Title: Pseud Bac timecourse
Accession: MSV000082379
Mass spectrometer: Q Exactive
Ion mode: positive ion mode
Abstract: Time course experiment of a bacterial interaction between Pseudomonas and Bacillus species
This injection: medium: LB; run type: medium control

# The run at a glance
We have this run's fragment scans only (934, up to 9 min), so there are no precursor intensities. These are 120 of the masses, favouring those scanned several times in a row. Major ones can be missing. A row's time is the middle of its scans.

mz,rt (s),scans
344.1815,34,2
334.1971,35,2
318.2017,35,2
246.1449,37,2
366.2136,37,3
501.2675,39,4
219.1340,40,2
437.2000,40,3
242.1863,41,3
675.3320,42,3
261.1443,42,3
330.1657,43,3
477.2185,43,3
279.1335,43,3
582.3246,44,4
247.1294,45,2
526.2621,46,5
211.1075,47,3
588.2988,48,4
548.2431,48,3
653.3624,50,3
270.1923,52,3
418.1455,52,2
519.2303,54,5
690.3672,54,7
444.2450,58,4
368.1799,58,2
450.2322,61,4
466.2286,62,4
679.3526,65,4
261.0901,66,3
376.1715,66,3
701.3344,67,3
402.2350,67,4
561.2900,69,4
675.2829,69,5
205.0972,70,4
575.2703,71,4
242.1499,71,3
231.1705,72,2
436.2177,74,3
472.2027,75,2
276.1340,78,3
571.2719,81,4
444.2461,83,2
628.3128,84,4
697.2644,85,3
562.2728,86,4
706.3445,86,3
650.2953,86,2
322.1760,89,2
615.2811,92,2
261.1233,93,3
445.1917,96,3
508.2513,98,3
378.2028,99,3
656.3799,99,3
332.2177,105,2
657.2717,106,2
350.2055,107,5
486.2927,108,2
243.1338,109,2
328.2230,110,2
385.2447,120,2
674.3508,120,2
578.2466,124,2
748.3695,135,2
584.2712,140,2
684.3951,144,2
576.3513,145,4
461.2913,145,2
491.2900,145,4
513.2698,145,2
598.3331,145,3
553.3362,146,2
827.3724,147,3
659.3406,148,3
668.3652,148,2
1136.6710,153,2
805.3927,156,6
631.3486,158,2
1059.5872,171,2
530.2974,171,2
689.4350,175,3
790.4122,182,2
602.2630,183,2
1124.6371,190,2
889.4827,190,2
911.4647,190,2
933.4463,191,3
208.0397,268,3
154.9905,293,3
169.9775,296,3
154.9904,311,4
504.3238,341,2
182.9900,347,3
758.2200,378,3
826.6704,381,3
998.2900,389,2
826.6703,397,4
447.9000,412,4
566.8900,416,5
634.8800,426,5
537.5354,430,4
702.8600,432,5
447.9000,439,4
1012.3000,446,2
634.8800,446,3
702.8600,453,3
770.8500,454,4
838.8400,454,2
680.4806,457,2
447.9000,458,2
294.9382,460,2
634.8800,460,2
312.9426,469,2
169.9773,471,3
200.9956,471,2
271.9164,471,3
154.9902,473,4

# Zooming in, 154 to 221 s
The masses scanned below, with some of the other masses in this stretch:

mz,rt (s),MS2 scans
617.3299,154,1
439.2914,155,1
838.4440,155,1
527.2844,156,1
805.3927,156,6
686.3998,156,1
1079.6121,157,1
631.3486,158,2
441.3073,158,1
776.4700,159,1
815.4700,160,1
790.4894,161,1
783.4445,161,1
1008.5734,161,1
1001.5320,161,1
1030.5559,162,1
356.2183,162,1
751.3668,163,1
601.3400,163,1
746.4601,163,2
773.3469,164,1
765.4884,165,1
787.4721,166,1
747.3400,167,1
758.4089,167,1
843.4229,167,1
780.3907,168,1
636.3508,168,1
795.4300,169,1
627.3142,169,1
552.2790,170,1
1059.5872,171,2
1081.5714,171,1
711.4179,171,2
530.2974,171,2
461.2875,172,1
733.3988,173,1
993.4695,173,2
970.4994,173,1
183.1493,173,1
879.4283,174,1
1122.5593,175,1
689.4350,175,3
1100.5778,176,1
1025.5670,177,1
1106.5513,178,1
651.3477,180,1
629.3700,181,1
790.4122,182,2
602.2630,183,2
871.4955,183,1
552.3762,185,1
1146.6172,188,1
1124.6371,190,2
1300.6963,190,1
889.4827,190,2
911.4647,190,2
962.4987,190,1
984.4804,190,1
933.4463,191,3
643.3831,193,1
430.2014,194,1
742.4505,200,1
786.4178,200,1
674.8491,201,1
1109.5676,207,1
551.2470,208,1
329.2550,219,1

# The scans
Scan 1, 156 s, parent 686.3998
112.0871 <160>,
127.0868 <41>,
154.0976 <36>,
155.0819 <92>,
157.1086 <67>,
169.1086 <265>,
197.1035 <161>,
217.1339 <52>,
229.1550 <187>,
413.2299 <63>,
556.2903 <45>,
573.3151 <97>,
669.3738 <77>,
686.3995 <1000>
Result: Neutral losses: NH3 to 669.3738. Tentatively CCC(C)C(NC(=O)C1CCCN1C(=O)C(Cc1ccccc1)NC(=O)C1CCCN1C(=O)CNC(=O)C(N)CCCNC(=N)N)C(=O)O or a related isomer (C33H51N9O7, [M+H]+). (p = 0.69) Likely class: Polypeptides.

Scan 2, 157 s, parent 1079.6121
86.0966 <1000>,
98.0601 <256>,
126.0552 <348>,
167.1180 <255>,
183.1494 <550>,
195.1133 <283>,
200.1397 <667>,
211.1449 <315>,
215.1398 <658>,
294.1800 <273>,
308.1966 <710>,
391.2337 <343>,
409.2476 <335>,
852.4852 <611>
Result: Tentatively CCC(C)C(NC(=O)C(N)CC(N)=O)C(=O)N1CCCC1C(=O)N1CCCC1C(=O)NC(CC(C)C)C(=O)NC(C(=O)NC(CCC(N)=O)C(=O)NC(C(=O)N1CCCC1C(=O)NC(C(=O)O)C(C)C)C(C)O)C(C)O or a related isomer (C49H82N12O15, [M+H]+). (p = 0.51).
Ranked candidates for C49H82N12O15 [M+H]+:
CCC(C)C(NC(=O)C(N)CC(N)=O)C(=O)N1CCCC1C(=O)N1CCCC1C(=O)NC(CC(C)C)C(=O)NC(C(=O)NC(CCC(N)=O)C(=O)NC(C(=O)N1CCCC1C(=O)NC(C(=O)O)C(C)C)C(C)O)C(C)O (0.29)
other (0.71)

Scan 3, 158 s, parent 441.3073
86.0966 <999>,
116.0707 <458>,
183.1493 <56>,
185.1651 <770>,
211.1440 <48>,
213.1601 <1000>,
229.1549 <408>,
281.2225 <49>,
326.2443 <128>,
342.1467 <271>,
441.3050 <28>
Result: C22H41N4O5+; most likely C22H40N4O5 as [M+H]+. No structure assigned. (p = 0.97)

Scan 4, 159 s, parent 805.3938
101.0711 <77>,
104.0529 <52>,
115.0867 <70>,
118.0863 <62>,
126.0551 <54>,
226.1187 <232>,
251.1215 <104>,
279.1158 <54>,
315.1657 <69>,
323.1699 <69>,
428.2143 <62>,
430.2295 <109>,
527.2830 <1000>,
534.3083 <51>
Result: C37H57N8O10S+; most likely C37H56N8O10S as [M+H]+. No structure assigned. (p = 0.93).
Ranked candidates for C37H56N8O10S [M+H]+:
CSCCC(N)C(=O)NC(Cc1ccccc1)C(=O)N1CCCC1C(=O)N1CCCC1C(=O)NC(CCC(N)=O)C(=O)NC(CO)C(=O)NC(C(=O)O)C(C)C (in silico) (0.19)
other (0.81)

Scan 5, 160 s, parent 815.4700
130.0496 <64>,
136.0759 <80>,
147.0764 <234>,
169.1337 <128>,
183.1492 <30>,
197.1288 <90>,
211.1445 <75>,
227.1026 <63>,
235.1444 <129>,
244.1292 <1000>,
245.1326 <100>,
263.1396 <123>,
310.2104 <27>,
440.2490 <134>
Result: C40H63N8O10+; most likely C40H62N8O10 as [M+H]+. No structure assigned. (p = 0.95)

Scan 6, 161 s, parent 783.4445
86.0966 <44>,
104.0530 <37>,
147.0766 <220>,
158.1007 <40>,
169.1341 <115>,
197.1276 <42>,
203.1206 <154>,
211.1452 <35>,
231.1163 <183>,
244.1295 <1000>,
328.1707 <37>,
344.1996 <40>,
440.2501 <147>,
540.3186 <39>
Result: C36H63N8O9S+; most likely C36H62N8O9S as [M+H]+. No structure assigned. (p = 0.73)

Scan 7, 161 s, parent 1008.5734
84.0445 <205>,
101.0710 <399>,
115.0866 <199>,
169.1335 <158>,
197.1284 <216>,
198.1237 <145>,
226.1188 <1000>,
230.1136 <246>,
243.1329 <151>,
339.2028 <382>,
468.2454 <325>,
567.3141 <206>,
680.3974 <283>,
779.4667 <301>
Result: Tentatively CCC(C)C(NC(=O)C(CCC(=O)O)NC(=O)C(CC(C)C)NC(=O)C(CCC(N)=O)NC(=O)C1CCCN1C(=O)C(N)C(C)C)C(=O)NC(C(=O)N1CCCC1C(=O)NC(CC(N)=O)C(=O)O)C(C)C or a related isomer (C46H77N11O14, [M+H]+). (p = 0.52).
Ranked candidates for C46H77N11O14 [M+H]+:
CCC(C)C(NC(=O)C(CCC(=O)O)NC(=O)C(CC(C)C)NC(=O)C(CCC(N)=O)NC(=O)C1CCCN1C(=O)C(N)C(C)C)C(=O)NC(C(=O)N1CCCC1C(=O)NC(CC(N)=O)C(=O)O)C(C)C (0.24)
other (0.76)

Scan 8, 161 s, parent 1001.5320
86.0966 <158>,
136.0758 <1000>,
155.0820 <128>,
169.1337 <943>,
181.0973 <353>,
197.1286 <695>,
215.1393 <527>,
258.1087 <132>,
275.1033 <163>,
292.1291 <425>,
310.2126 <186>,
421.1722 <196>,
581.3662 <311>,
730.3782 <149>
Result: Likely CC(C)CC(NC(=O)C(NC(=O)C1CCCN1C(=O)C(CCC(=O)O)NC(=O)C(CCC(N)=O)NC(=O)C(N)Cc1ccc(O)cc1)C(C)C)C(=O)NCC(=O)N1CCCC1C(=O)NC(C(=O)O)C(C)C or a close isomer (C47H72N10O14, [M+H]+). (p = 0.71)

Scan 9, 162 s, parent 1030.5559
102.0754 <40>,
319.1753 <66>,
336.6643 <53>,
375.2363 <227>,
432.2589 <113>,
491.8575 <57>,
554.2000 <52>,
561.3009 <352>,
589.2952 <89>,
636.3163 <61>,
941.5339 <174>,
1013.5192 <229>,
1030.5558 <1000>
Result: Comes out with scan 7, and together they fit one molecule, C46H77N11O14, as [M+H]+ there and [M+Na]+ here. So this ion is probably C46H77N11NaO14+.

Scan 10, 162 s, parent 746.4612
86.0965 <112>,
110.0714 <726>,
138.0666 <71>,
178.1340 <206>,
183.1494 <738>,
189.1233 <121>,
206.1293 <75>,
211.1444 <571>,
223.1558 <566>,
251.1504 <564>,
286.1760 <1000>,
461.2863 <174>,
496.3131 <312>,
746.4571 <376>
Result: Best ion formula, uncertain: C36H60N9O8+. (p = 0.58)

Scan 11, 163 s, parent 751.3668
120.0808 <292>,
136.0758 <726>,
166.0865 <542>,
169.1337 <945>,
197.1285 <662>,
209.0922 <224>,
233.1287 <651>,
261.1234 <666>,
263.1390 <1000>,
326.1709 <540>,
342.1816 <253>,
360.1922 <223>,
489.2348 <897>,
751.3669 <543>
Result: Likely CC(C)C(NC(=O)C1CCCN1C(=O)C(N)Cc1ccc(O)cc1)C(=O)NC(CCC(=O)O)C(=O)N1CCCC1C(=O)NC(Cc1ccccc1)C(=O)O or a close isomer (C38H50N6O10, [M+H]+). (p = 0.79) Likely class: Carboxylic acids and derivatives.

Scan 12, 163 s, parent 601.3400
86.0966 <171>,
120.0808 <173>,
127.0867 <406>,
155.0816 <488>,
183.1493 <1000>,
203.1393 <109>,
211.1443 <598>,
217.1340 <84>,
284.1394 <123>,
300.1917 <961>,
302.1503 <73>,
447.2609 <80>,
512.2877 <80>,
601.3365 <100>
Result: Low-mass fragments fit 120.0808 C8H10N+, 86.0966 C5H12N+. No formula scored well. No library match.

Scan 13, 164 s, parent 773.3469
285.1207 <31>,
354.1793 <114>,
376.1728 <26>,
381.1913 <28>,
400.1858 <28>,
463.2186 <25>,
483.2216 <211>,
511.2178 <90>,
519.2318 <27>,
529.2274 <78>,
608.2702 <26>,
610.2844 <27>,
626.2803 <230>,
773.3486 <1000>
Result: Elutes with scan 11, and the two masses fit one molecule, C38H50N6O10, as [M+H]+ there and [M+Na]+ here. Tentatively CC(C)C(NC(=O)C1CCCN1C(=O)C(N)Cc1ccc(O)cc1)C(=O)NC(CCC(=O)O)C(=O)N1CCCC1C(=O)NC(Cc1ccccc1)C(=O)O or a related isomer (C38H50N6O10, [M+Na]+). (p = 0.54)

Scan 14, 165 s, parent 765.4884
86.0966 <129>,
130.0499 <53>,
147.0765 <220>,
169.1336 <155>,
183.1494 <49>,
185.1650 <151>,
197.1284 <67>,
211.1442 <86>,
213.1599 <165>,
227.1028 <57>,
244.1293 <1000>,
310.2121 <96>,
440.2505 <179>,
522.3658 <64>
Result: C37H65N8O9+; most likely C37H64N8O9 as [M+H]+. No structure assigned. (p = 0.76)

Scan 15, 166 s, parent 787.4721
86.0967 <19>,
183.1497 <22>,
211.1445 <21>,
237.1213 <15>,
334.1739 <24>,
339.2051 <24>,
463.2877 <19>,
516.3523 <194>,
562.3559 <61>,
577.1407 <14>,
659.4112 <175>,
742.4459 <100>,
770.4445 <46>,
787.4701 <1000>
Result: Appears at about the same time as scan 14, and together they fit one molecule, C37H64N8O9, as [M+H]+ there and [M+Na]+ here. The ion is then C37H64N8NaO9+.

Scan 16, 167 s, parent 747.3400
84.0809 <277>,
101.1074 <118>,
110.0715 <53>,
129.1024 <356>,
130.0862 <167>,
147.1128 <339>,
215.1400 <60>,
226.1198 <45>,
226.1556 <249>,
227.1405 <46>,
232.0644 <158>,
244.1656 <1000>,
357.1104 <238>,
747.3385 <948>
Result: Low-mass fragments fit 147.1128 C6H15N2O2+, 129.1024 C6H13N2O+, 101.1074 C5H13N2+, 84.0809 C5H10N+. No formula scored well. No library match.

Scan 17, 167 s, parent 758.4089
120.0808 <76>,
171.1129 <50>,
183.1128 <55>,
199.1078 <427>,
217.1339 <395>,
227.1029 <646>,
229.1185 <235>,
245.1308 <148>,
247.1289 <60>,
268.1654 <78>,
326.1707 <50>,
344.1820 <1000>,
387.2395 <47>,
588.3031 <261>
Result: C37H56N7O10+; most likely C37H55N7O10 as [M+H]+. No structure assigned. (p = 0.82).
Ranked candidates for C37H55N7O10 [M+H]+:
CC(NC(=O)C(N)C(C)C)C(=O)N1CCCC1C(=O)NC(Cc1ccccc1)C(=O)N1CCCC1C(=O)NC(CCC(=O)O)C(=O)NC(C(=O)O)C(C)C (in silico) (0.15)
other (0.85)

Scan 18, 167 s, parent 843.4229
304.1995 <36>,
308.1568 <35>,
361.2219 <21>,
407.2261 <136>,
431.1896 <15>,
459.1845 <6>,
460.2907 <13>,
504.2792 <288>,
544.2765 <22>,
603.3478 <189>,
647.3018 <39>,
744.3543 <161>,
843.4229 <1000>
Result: Best ion formula, uncertain: C38H60N8NaO12+. (p = 0.58).
Ranked candidates for C38H60N8O12 [M+Na]+:
CC(C)CC(NC(=O)C(NC(=O)C1CCCN1C(=O)C(CCC(=O)O)NC(=O)C1CCC(=O)N1)C(C)C)C(=O)NCC(=O)N1CCCC1C(=O)NC(C(=O)O)C(C)C (in silico) (0.10)
other (0.90)

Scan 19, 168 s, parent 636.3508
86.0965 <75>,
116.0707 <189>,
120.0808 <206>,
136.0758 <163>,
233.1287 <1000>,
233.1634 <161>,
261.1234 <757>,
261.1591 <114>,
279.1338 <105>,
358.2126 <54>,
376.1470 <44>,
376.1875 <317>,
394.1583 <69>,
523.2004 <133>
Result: Low-mass fragments fit 120.0808 C8H10N+, 116.0707 C5H10NO2+, 86.0965 C5H12N+. No formula scored well. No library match.

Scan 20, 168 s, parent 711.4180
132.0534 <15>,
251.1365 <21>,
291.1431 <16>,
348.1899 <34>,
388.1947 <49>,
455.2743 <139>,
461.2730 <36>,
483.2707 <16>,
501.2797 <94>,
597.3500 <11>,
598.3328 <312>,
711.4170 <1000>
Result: C34H56N8NaO7+; most likely C34H56N8O7 as [M+Na]+. No structure assigned. (p = 0.99).
Ranked candidates for C34H56N8O7 [M+Na]+:
CC(C)CC(NC(=O)C1CCCN1C(=O)C(CC(C)C)NC(=O)C1CCCN1C(=O)C(CC(C)C)NC(=O)C(N)Cc1cnc[nH]1)C(=O)O (0.27)
other (0.73)

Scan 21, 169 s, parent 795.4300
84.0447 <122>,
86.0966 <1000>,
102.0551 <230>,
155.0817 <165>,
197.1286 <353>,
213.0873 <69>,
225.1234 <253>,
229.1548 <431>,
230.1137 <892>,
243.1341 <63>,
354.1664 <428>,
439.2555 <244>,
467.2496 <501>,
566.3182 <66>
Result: Best ion formula, uncertain: C36H59N8O12+. A better scan would help confirm this. (p = 0.73)

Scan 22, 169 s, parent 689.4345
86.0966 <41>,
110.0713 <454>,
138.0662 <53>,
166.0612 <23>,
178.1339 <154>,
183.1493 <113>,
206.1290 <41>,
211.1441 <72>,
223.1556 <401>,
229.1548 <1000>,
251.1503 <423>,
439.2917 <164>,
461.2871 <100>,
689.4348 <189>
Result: Elutes with scan 20, and together they fit one molecule, C34H56N8O7, as [M+Na]+ there and [M+H]+ here. Tentatively CC(C)CC(NC(=O)C1CCCN1C(=O)C(CC(C)C)NC(=O)C1CCCN1C(=O)C(CC(C)C)NC(=O)C(N)Cc1cnc[nH]1)C(=O)O or a related isomer (C34H56N8O7, [M+H]+). (p = 0.51).
Ranked candidates for C34H56N8O7 [M+H]+:
CC(C)CC(NC(=O)C1CCCN1C(=O)C(CC(C)C)NC(=O)C1CCCN1C(=O)C(CC(C)C)NC(=O)C(N)Cc1cnc[nH]1)C(=O)O (0.31)
CC(C)CC(N)C(=O)NC(Cc1cnc[nH]1)C(=O)NC(CC(C)C)C(=O)N1CCCC1C(=O)NC(CC(C)C)C(=O)N1CCCC1C(=O)O (0.04)
other (0.65)

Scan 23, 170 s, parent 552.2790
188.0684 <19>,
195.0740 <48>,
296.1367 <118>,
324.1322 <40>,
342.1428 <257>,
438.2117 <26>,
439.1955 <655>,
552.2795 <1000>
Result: Tentatively CC(C)CC(NC(=O)C1CCCN1C(=O)C(Cc1ccccc1)NC(=O)C1CCCN1C(=O)CN)C(=O)O or a related isomer (C27H39N5O6, [M+Na]+). (p = 0.52) Likely class: Polypeptides.

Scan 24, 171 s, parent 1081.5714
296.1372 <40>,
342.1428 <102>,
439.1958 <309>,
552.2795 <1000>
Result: Elutes with scan 23, and the two masses fit one molecule, C27H39N5O6, as [M+Na]+ there and [2M+Na]+ here. So this ion is probably C54H78N10NaO12+.

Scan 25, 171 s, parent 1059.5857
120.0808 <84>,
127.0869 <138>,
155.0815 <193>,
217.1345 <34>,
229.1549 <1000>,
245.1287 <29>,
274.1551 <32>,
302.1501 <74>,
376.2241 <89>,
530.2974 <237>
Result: Appears at about the same time as scan 23, and together they fit one molecule, C27H39N5O6, as [M+Na]+ there and [2M+H]+ here. That would make the ion C54H79N10O12+.

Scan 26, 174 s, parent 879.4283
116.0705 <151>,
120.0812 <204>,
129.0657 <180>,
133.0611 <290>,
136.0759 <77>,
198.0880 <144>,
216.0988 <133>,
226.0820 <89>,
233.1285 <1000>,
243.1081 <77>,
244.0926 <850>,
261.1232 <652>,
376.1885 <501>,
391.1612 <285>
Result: C43H59N8O12+; most likely C43H58N8O12 as [M+H]+. No structure assigned. (p = 0.96)

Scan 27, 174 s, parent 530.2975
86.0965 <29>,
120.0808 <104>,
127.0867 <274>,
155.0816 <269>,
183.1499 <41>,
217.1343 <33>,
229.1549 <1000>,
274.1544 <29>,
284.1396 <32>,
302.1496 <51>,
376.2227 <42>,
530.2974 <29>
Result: Comes out with scan 23, and the two masses fit one molecule, C27H39N5O6, as [M+Na]+ there and [M+H]+ here. So this ion is probably C27H40N5O6+.
Ranked candidates for C27H39N5O6 [M+H]+:
CCC(C)C(NC(=O)C1CCCN1C(=O)C(Cc1ccccc1)NC(=O)C1CCCN1C(=O)CN)C(=O)O (0.49)
CC(C)CC(NC(=O)C1CCCN1C(=O)C(Cc1ccccc1)NC(=O)C1CCCN1C(=O)CN)C(=O)O (0.21)
other (0.30)

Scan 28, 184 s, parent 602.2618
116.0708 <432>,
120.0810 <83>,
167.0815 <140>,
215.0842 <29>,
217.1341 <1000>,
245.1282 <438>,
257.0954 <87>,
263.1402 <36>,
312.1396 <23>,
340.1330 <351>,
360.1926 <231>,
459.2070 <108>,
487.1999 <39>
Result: C29H40N5O7S+; most likely C29H39N5O7S as [M+H]+. No structure assigned. (p = 1.00).
Ranked candidates for C29H39N5O7S [M+H]+:
CSCCC(NC(=O)C1CCC(=O)N1)C(=O)N1CCCC1C(=O)NC(Cc1ccccc1)C(=O)N1CCCC1C(=O)O (in silico) (0.22)
other (0.78)

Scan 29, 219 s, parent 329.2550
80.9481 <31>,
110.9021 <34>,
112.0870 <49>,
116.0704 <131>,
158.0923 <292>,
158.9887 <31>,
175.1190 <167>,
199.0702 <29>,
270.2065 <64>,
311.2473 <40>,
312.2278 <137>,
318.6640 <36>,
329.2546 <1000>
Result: C16H33N4O3+; most likely C16H32N4O3 as [M+H]+. No structure assigned. (p = 0.96) Likely class: Carboxylic acids and derivatives.

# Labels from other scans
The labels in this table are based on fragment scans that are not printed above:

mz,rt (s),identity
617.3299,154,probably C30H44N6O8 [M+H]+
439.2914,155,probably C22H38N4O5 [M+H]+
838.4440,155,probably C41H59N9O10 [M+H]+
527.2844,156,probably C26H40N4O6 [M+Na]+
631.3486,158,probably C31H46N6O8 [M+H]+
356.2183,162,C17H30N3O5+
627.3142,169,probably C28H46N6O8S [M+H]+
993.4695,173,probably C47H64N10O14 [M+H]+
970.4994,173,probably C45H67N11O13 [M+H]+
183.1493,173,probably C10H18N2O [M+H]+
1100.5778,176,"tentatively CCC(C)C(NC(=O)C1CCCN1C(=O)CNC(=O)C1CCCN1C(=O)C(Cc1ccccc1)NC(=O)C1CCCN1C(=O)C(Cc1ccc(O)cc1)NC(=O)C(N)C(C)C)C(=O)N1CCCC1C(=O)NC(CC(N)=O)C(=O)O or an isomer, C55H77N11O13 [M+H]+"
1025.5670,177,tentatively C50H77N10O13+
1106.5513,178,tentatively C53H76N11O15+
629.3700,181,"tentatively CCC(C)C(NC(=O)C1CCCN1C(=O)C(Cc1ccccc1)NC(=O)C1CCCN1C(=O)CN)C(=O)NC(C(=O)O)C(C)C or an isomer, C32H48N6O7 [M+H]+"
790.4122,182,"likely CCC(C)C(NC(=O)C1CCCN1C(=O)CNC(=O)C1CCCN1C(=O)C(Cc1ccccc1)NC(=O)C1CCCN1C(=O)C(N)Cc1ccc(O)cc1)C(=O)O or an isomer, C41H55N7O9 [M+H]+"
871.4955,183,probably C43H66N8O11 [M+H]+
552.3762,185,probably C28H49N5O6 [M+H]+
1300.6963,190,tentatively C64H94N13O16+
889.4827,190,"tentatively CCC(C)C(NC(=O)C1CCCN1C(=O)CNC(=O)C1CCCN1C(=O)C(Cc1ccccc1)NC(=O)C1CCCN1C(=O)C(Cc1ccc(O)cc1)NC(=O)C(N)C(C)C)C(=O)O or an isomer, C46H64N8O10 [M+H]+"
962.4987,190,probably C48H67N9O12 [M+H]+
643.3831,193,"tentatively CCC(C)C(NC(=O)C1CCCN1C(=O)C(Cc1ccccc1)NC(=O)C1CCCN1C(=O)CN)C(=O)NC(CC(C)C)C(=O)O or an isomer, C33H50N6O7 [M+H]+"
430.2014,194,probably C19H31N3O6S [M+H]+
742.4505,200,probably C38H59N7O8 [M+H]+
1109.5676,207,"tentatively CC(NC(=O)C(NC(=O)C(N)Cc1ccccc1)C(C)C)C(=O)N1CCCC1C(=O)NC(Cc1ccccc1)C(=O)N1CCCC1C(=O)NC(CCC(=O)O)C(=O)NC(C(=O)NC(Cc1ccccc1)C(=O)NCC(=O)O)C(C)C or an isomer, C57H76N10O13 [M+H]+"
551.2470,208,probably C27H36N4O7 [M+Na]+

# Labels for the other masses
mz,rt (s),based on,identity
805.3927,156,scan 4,probably C37H56N8O10S [M+H]+
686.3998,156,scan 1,"tentatively CCC(C)C(NC(=O)C1CCCN1C(=O)C(Cc1ccccc1)NC(=O)C1CCCN1C(=O)CNC(=O)C(N)CCCNC(=N)N)C(=O)O or an isomer, C33H51N9O7 [M+H]+"
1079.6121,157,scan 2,"tentatively CCC(C)C(NC(=O)C(N)CC(N)=O)C(=O)N1CCCC1C(=O)N1CCCC1C(=O)NC(CC(C)C)C(=O)NC(C(=O)NC(CCC(N)=O)C(=O)NC(C(=O)N1CCCC1C(=O)NC(C(=O)O)C(C)C)C(C)O)C(C)O or an isomer, C49H82N12O15 [M+H]+"
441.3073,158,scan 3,probably C22H40N4O5 [M+H]+
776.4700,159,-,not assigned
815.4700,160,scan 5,probably C40H62N8O10 [M+H]+
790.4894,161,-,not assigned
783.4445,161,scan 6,probably C36H62N8O9S [M+H]+
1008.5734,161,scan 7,"tentatively CCC(C)C(NC(=O)C(CCC(=O)O)NC(=O)C(CC(C)C)NC(=O)C(CCC(N)=O)NC(=O)C1CCCN1C(=O)C(N)C(C)C)C(=O)NC(C(=O)N1CCCC1C(=O)NC(CC(N)=O)C(=O)O)C(C)C or an isomer, C46H77N11O14 [M+H]+"
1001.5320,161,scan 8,"likely CC(C)CC(NC(=O)C(NC(=O)C1CCCN1C(=O)C(CCC(=O)O)NC(=O)C(CCC(N)=O)NC(=O)C(N)Cc1ccc(O)cc1)C(C)C)C(=O)NCC(=O)N1CCCC1C(=O)NC(C(=O)O)C(C)C or an isomer, C47H72N10O14 [M+H]+"
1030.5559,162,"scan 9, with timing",probably [M+Na]+ of the molecule that gives 1008.5734 (C46H77N11O14)
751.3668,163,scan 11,"likely CC(C)C(NC(=O)C1CCCN1C(=O)C(N)Cc1ccc(O)cc1)C(=O)NC(CCC(=O)O)C(=O)N1CCCC1C(=O)NC(Cc1ccccc1)C(=O)O or an isomer, C38H50N6O10 [M+H]+"
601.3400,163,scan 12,not assigned
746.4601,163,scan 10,tentatively C36H60N9O8+
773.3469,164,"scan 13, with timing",probably [M+Na]+ of the molecule that gives 751.3668 (C38H50N6O10)
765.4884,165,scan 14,probably C37H64N8O9 [M+H]+
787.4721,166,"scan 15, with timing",probably [M+Na]+ of the molecule that gives 765.4884 (C37H64N8O9)
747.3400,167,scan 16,not assigned
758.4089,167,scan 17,probably C37H55N7O10 [M+H]+
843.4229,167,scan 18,tentatively C38H60N8NaO12+
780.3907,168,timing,probably [M+Na]+ of the molecule that gives 758.4089 (C37H55N7O10)
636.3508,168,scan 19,not assigned
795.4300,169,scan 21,tentatively C36H59N8O12+
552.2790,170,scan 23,"tentatively CC(C)CC(NC(=O)C1CCCN1C(=O)C(Cc1ccccc1)NC(=O)C1CCCN1C(=O)CN)C(=O)O or an isomer, C27H39N5O6 [M+Na]+"
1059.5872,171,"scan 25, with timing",probably [2M+H]+ of the molecule that gives 552.2790 (C27H39N5O6)
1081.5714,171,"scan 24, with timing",probably [2M+Na]+ of the molecule that gives 552.2790 (C27H39N5O6)
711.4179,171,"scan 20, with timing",probably [M+Na]+ of the molecule that gives 689.4350 (C34H56N8O7)
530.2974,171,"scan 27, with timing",probably [M+H]+ of the molecule that gives 552.2790 (C27H39N5O6)
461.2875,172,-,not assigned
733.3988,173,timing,probably [M+2Na-H]+ of the molecule that gives 689.4350 (C34H56N8O7)
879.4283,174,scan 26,probably C43H58N8O12 [M+H]+
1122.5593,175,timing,probably [M+Na]+ of the molecule that gives 1100.5778 (C55H77N11O13)
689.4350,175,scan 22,"tentatively CC(C)CC(NC(=O)C1CCCN1C(=O)C(CC(C)C)NC(=O)C1CCCN1C(=O)C(CC(C)C)NC(=O)C(N)Cc1cnc[nH]1)C(=O)O or an isomer, C34H56N8O7 [M+H]+"
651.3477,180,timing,probably [M+Na]+ of the molecule that gives 629.3700 (C32H48N6O7)
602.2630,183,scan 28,probably C29H39N5O7S [M+H]+
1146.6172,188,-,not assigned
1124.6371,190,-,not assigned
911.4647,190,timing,probably [M+Na]+ of the molecule that gives 889.4827 (C46H64N8O10)
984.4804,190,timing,probably [M+Na]+ of the molecule that gives 962.4987 (C48H67N9O12)
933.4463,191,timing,probably [M+2Na-H]+ of the molecule that gives 889.4827 (C46H64N8O10)
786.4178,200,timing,probably [M+2Na-H]+ of the molecule that gives 742.4505 (C38H59N7O8)
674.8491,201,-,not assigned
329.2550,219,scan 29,probably C16H32N4O3 [M+H]+

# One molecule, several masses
- At 161 s, 2 masses probably come from one molecule, tentatively CCC(C)C(NC(=O)C(CCC(=O)O)NC(=O)C(CC(C)C)NC(=O)C(CCC(N)=O)NC(=O)C1CCCN1C(=O)C(N)C(C)C)C(=O)NC(C(=O)N1CCCC1C(=O)NC(CC(N)=O)C(=O)O)C(C)C or an isomer (C46H77N11O14): 1008.5734 [M+H]+ and 1030.5559 [M+Na]+.
- At 163 s, 2 masses probably come from one molecule, likely CC(C)C(NC(=O)C1CCCN1C(=O)C(N)Cc1ccc(O)cc1)C(=O)NC(CCC(=O)O)C(=O)N1CCCC1C(=O)NC(Cc1ccccc1)C(=O)O or an isomer (C38H50N6O10): 751.3668 [M+H]+ and 773.3469 [M+Na]+.
- At 165 s, 2 masses probably come from one molecule, C37H64N8O9: 765.4884 [M+H]+ and 787.4721 [M+Na]+.
- At 167 s, 2 masses probably come from one molecule, C37H55N7O10: 758.4089 [M+H]+ and 780.3907 [M+Na]+.
- At 170 s, 4 masses probably come from one molecule, tentatively CC(C)CC(NC(=O)C1CCCN1C(=O)C(Cc1ccccc1)NC(=O)C1CCCN1C(=O)CN)C(=O)O or an isomer (C27H39N5O6): 552.2790 [M+Na]+, 530.2974 [M+H]+, 1059.5872 [2M+H]+ and 1081.5714 [2M+Na]+.
- At 175 s, 3 masses probably come from one molecule, tentatively CC(C)CC(NC(=O)C1CCCN1C(=O)C(CC(C)C)NC(=O)C1CCCN1C(=O)C(CC(C)C)NC(=O)C(N)Cc1cnc[nH]1)C(=O)O or an isomer (C34H56N8O7): 689.4350 [M+H]+, 711.4179 [M+Na]+ and 733.3988 [M+2Na-H]+.
- At 176 s, 2 masses probably come from one molecule, tentatively CCC(C)C(NC(=O)C1CCCN1C(=O)CNC(=O)C1CCCN1C(=O)C(Cc1ccccc1)NC(=O)C1CCCN1C(=O)C(Cc1ccc(O)cc1)NC(=O)C(N)C(C)C)C(=O)N1CCCC1C(=O)NC(CC(N)=O)C(=O)O or an isomer (C55H77N11O13): 1100.5778 [M+H]+ and 1122.5593 [M+Na]+.
- At 181 s, 2 masses probably come from one molecule, tentatively CCC(C)C(NC(=O)C1CCCN1C(=O)C(Cc1ccccc1)NC(=O)C1CCCN1C(=O)CN)C(=O)NC(C(=O)O)C(C)C or an isomer (C32H48N6O7): 629.3700 [M+H]+ and 651.3477 [M+Na]+.
- At 190 s, 3 masses probably come from one molecule, tentatively CCC(C)C(NC(=O)C1CCCN1C(=O)CNC(=O)C1CCCN1C(=O)C(Cc1ccccc1)NC(=O)C1CCCN1C(=O)C(Cc1ccc(O)cc1)NC(=O)C(N)C(C)C)C(=O)O or an isomer (C46H64N8O10): 889.4827 [M+H]+, 911.4647 [M+Na]+ and 933.4463 [M+2Na-H]+.
- At 190 s, 2 masses probably come from one molecule, C48H67N9O12: 962.4987 [M+H]+ and 984.4804 [M+Na]+.
- At 200 s, 2 masses probably come from one molecule, C38H59N7O8: 742.4505 [M+H]+ and 786.4178 [M+2Na-H]+.